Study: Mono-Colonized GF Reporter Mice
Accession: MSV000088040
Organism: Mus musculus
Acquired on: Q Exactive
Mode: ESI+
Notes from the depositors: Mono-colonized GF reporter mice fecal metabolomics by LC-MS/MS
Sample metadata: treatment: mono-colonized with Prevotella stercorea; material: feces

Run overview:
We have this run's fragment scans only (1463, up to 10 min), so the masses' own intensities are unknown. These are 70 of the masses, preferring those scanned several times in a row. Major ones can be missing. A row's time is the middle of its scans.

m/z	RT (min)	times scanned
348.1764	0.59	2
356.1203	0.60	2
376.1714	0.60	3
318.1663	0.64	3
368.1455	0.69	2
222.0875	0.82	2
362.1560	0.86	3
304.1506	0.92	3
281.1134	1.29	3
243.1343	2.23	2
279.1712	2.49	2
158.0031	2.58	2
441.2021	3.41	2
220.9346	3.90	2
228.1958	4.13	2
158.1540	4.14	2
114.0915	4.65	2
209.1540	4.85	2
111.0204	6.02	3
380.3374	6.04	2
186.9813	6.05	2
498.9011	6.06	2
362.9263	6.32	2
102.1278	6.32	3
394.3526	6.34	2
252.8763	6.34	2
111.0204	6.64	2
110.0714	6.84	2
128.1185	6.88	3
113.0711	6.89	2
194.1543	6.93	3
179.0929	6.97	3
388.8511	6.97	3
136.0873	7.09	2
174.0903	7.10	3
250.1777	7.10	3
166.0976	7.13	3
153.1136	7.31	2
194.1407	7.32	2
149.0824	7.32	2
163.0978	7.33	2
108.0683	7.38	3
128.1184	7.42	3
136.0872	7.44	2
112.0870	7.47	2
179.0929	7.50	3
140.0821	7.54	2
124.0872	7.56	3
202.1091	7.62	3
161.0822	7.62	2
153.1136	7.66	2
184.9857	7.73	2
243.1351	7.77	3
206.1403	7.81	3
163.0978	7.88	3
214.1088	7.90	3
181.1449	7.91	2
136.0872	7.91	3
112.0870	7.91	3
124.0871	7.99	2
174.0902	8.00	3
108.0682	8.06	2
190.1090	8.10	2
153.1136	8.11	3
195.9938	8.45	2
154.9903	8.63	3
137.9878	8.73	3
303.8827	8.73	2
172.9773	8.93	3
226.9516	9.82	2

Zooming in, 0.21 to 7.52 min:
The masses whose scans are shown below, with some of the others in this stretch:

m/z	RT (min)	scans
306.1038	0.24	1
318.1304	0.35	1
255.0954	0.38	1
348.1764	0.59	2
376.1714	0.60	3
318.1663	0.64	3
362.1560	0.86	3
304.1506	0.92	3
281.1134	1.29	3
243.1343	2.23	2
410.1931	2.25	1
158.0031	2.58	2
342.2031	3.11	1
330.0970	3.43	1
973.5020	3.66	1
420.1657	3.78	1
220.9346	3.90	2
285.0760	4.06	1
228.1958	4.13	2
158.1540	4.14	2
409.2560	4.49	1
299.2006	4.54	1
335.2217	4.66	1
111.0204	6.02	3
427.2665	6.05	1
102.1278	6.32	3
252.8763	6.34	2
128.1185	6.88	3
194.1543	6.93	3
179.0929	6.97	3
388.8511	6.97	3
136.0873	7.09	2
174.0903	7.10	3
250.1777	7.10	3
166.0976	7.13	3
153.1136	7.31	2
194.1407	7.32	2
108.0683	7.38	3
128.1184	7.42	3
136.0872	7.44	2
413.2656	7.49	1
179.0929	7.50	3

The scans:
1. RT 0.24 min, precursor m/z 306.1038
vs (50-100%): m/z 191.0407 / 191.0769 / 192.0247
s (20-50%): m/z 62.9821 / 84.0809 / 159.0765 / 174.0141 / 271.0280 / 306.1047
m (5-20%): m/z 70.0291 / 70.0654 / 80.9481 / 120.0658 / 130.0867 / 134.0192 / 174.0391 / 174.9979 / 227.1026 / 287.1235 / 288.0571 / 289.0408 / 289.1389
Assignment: Fragments with one fitting formula: 84.0809 C5H10N+, 70.0654 C4H8N+, 70.0291 C3H4NO+. Commonly read as 84.0809 (lysine or pipecolate immonium), though other structures fit.

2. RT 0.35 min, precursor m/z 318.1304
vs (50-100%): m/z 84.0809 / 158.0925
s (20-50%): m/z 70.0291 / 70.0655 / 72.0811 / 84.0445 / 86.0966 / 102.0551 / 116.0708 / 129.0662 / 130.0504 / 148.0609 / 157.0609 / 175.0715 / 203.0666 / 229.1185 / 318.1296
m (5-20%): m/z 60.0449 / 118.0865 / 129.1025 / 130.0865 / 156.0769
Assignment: Ion C12H20N3O7+, likely [M+H]+ of C12H19N3O7; structure open.
Fragment ions: 60.0449 C2H6NO+; 70.0291 C3H4NO+; 70.0655 C4H8N+; 72.0811 C4H10N+; 84.0445 C4H6NO+; 84.0809 C5H10N+; 86.0966 C5H12N+; 102.0551 C4H8NO2+; 116.0708 C5H10NO2+; 118.0865 C5H12NO2+; 129.0662 C5H9N2O2+; 129.1025 C6H13N2O+; 130.0504 C5H8NO3+; 130.0865 C6H12NO2+; 148.0609 C5H10NO4+; 156.0769 C6H10N3O2+; 157.0609 C6H9N2O3+; 158.0925 C6H12N3O2+; 175.0715 C6H11N2O4+; 203.0666 C7H11N2O5+; 229.1185 C10H17N2O4+; 318.1296 C12H20N3O7+ (precursor)

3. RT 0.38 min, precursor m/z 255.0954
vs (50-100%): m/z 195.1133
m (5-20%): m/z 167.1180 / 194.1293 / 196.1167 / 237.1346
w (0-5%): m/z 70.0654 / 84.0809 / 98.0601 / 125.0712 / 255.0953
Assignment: Ion formula C9H16N2NaO5+; adduct and structure open. Another ion of the same compound would help confirm this. Some main peaks are unassigned, so the spectrum may be mixed.

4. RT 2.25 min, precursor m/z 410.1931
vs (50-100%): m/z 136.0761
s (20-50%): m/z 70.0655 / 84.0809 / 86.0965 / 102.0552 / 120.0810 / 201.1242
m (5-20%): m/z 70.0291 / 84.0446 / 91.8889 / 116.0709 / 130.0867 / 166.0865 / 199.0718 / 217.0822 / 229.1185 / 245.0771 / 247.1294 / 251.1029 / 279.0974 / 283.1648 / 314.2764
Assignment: Tentatively Tyr-Asp-Leu, CC(C)CC(NC(=O)C(CC(=O)O)NC(=O)C(N)Cc1ccc(O)cc1)C(=O)O or a related isomer (C19H27N3O7, [M+H]+).
Possible structures for C19H27N3O7 [M+H]+ (probability): 6% Tyr-Asp-Leu, CC(C)CC(NC(=O)C(CC(=O)O)NC(=O)C(N)Cc1ccc(O)cc1)C(=O)O; 4% Tyr-Asp-Ile, CCC(C)C(NC(=O)C(CC(=O)O)NC(=O)C(N)Cc1ccc(O)cc1)C(=O)O; 90% other
Fragment ions: 70.0291 C3H4NO+; 70.0655 C4H8N+; 84.0446 C4H6NO+; 84.0809 C5H10N+; 86.0965 C5H12N+; 102.0552 C4H8NO2+; 116.0709 C5H10NO2+; 120.0810 C8H10N+; 130.0867 C6H12NO2+; 136.0761 C8H10NO+; 166.0865 C9H12NO2+; 199.0718 C8H11N2O4+; 201.1242 C9H17N2O3+; 217.0822 C8H13N2O5+; 229.1185 C10H17N2O4+; 245.0771 C9H13N2O6+; 247.1294 C10H19N2O5+; 251.1029 C12H15N2O4+; 279.0974 C13H15N2O5+; 283.1648 C14H23N2O4+

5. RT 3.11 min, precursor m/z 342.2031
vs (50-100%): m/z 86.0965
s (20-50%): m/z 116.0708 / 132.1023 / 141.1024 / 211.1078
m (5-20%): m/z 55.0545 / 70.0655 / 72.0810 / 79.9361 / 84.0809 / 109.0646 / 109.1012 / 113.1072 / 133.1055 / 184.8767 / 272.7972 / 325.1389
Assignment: Best ion formula, uncertain: C16H28N3O5+.
Fragment ions: 55.0545 C4H7+; 70.0655 C4H8N+; 72.0810 C4H10N+; 84.0809 C5H10N+; 86.0965 C5H12N+; 109.0646 C7H9O+; 109.1012 C8H13+; 113.1072 C6H13N2+; 116.0708 C5H10NO2+; 132.1023 C6H14NO2+; 141.1024 C7H13N2O+; 211.1078 C10H15N2O3+

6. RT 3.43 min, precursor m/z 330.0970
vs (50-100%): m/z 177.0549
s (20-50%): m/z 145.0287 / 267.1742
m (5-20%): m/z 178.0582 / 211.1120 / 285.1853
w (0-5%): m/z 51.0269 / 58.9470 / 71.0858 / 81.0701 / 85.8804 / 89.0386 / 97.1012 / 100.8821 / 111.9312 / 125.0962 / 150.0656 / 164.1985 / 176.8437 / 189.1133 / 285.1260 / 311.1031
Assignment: Ranked ion formulas (unconfirmed): C17H16NO6+, score 0.59. The first would be C17H15NO6 as [M+H]+. Assuming C17H16NO6+: fragment formulas: 211.1120 C15H15O+, 177.0549 C10H9O3+, 145.0287 C9H5O2+, 81.0701 C6H9+.

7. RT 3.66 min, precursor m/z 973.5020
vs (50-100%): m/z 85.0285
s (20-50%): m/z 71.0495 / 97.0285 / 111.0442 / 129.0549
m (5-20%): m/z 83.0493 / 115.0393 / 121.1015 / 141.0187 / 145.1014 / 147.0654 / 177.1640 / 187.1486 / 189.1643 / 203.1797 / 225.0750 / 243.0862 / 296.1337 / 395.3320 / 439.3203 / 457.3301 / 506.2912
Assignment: Ion C48H77O20+, likely [M+H]+ of C48H76O20; structure open.
Fragment ions: 71.0495 C4H7O+; 83.0493 C5H7O+; 85.0285 C4H5O2+; 97.0285 C5H5O2+; 111.0442 C6H7O2+; 115.0393 C5H7O3+; 121.1015 C9H13+; 129.0549 C6H9O3+; 141.0187 C6H5O4+; 145.1014 C11H13+; 147.0654 C6H11O4+; 177.1640 C13H21+; 187.1486 C14H19+; 189.1643 C14H21+; 203.1797 C15H23+; 225.0750 C11H13O5+; 243.0862 C11H15O6+; 395.3320 C28H43O+; 439.3203 C29H43O3+; 457.3301 C29H45O4+

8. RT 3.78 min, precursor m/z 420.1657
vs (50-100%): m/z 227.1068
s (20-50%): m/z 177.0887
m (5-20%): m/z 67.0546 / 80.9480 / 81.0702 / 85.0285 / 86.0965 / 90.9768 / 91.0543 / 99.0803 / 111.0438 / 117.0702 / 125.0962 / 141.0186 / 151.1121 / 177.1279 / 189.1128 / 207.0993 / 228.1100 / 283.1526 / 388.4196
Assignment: Ion C21H26NO8+, likely [M+NH4]+ of C21H22O8; structure open.
Possible structures for C21H22O8 [M+NH4]+ (probability): 16% O=C(O)C1OC(Oc2ccc3c(c2)OCC(c2ccccc2)C3)C(O)C(O)C1O (in silico); 84% other
Fragment ions: 67.0546 C5H7+; 81.0702 C6H9+; 85.0285 C4H5O2+; 91.0543 C7H7+; 99.0803 C6H11O+; 111.0438 C6H7O2+; 117.0702 C9H9+; 125.0962 C8H13O+; 141.0186 C6H5O4+; 151.1121 C10H15O+; 177.1279 C12H17O+; 189.1128 C9H17O4+; 227.1068 C15H15O2+

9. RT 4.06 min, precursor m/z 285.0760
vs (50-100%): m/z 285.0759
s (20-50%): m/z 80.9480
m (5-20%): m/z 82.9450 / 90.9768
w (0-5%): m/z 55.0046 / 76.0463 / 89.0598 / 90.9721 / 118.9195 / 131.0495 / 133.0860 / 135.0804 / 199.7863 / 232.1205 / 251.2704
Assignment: Best ion formula, uncertain: C16H13O5+. This scan alone may not settle the call.

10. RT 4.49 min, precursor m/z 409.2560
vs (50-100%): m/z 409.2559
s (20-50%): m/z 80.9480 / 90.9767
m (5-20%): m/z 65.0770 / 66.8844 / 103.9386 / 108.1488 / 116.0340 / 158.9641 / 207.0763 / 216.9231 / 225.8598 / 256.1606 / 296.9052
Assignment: Best ion formula, uncertain: C21H38NaO6+. Another ion of the same compound would help confirm this.

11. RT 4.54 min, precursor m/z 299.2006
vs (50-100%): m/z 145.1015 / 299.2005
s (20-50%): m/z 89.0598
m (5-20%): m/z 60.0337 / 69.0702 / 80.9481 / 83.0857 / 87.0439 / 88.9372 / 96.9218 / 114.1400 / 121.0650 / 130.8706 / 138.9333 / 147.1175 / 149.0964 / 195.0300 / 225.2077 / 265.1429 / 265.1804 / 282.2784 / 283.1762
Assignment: Ion C20H27O2+, likely [M+H]+ of C20H26O2; structure open.
Fragment ions: 69.0702 C5H9+; 83.0857 C6H11+; 87.0439 C4H7O2+; 121.0650 C8H9O+; 145.1015 C11H13+; 147.1175 C11H15+; 149.0964 C10H13O+; 299.2005 C20H27O2+ (precursor)

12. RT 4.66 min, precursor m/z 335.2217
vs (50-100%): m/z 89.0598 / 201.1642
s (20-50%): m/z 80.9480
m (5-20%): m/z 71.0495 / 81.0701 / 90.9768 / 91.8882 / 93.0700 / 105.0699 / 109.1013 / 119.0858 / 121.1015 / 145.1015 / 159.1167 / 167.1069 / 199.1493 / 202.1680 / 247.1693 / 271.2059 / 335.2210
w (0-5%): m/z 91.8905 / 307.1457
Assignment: Ion C20H31O4+, likely [M+H]+ of C20H30O4; structure open.
Fragment ions: 71.0495 C4H7O+; 81.0701 C6H9+; 93.0700 C7H9+; 105.0699 C8H9+; 109.1013 C8H13+; 119.0858 C9H11+; 121.1015 C9H13+; 145.1015 C11H13+; 159.1167 C12H15+; 167.1069 C10H15O2+; 199.1493 C15H19+; 201.1642 C15H21+; 247.1693 C16H23O2+; 271.2059 C19H27O+; 335.2210 C20H31O4+ (precursor)

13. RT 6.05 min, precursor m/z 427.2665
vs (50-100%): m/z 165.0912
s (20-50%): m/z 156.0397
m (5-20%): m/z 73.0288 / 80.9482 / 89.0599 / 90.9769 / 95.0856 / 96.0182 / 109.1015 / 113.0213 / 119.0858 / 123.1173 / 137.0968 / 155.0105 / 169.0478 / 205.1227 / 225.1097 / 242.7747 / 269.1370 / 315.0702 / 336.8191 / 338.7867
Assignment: Best ion formula, uncertain: C21H40NaO7+. This scan alone may not settle the call.
Fragment ions: 73.0288 C3H5O2+; 89.0599 C4H9O2+; 95.0856 C7H11+; 109.1015 C8H13+; 113.0213 C3H6NaO3+; 119.0858 C9H11+; 123.1173 C9H15+; 137.0968 C9H13O+; 165.0912 C10H13O2+; 169.0478 C6H10NaO4+; 205.1227 C13H17O2+; 225.1097 C10H18NaO4+; 269.1370 C12H22NaO5+

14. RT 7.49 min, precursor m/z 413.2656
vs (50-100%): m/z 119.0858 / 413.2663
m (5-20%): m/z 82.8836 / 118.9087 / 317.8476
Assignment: Ion C24H38NaO4+, likely [M+Na]+ of C24H38O4; structure open. Likely class: Benzene and substituted derivatives. This scan alone may not settle the call.
Fragment ions: 119.0858 C9H11+; 413.2663 C24H38NaO4+ (precursor)

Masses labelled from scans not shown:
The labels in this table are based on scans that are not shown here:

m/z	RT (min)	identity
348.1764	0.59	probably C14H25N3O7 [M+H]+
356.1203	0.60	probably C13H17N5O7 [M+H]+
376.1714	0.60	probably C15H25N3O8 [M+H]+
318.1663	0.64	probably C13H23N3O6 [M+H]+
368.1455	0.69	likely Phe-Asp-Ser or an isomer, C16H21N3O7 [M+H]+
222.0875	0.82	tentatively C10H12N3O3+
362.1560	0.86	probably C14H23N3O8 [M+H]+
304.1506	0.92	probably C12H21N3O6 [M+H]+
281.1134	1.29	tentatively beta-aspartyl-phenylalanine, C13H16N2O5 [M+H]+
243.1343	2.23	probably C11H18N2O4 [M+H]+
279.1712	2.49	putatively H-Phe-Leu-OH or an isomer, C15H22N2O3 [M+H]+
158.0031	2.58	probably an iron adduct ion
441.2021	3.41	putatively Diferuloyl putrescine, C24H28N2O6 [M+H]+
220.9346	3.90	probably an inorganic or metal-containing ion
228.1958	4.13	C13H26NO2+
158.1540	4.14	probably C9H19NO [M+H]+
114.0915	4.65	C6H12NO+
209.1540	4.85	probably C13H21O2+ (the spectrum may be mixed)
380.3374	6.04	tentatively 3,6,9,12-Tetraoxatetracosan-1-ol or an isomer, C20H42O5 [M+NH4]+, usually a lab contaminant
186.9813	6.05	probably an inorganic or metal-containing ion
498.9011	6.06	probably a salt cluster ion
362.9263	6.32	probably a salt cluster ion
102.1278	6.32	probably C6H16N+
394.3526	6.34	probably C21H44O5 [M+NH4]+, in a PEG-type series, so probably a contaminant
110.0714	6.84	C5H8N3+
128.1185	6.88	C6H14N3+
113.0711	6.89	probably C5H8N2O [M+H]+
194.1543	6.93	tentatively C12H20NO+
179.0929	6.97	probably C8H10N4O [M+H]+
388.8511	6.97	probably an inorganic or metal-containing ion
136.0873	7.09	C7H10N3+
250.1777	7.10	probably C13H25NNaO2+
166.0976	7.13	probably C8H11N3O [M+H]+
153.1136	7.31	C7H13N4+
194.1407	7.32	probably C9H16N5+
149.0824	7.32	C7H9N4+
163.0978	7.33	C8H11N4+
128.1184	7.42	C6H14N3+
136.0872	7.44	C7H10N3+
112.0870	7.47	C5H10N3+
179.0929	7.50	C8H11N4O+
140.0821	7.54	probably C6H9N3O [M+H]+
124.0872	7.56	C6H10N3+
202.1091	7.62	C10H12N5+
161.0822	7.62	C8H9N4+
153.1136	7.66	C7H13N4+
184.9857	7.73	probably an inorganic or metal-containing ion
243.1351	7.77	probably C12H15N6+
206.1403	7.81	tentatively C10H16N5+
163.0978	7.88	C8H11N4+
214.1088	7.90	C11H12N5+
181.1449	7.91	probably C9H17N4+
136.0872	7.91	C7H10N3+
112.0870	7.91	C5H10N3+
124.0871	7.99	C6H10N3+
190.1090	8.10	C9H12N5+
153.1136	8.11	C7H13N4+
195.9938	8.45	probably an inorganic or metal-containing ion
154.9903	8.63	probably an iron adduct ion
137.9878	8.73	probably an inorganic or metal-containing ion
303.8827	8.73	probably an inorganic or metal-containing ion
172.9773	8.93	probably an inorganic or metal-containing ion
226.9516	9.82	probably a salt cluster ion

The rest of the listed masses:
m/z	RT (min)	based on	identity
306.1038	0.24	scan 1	unlabelled
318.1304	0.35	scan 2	probably C12H19N3O7 [M+H]+
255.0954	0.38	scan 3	probably C9H16N2NaO5+ (the spectrum may be mixed)
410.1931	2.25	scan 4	tentatively Tyr-Asp-Leu or an isomer, C19H27N3O7 [M+H]+
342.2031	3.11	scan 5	tentatively C16H28N3O5+
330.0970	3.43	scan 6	unlabelled
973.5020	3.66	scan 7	probably C48H76O20 [M+H]+
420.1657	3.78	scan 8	probably C21H22O8 [M+NH4]+
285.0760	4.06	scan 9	tentatively C16H13O5+
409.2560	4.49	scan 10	tentatively C21H38NaO6+
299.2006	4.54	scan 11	probably C20H26O2 [M+H]+
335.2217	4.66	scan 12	probably C20H30O4 [M+H]+
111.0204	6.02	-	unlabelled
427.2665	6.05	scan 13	tentatively C21H40NaO7+
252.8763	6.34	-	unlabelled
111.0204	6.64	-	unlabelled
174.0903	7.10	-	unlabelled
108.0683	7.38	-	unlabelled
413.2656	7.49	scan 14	probably C24H38O4 [M+Na]+
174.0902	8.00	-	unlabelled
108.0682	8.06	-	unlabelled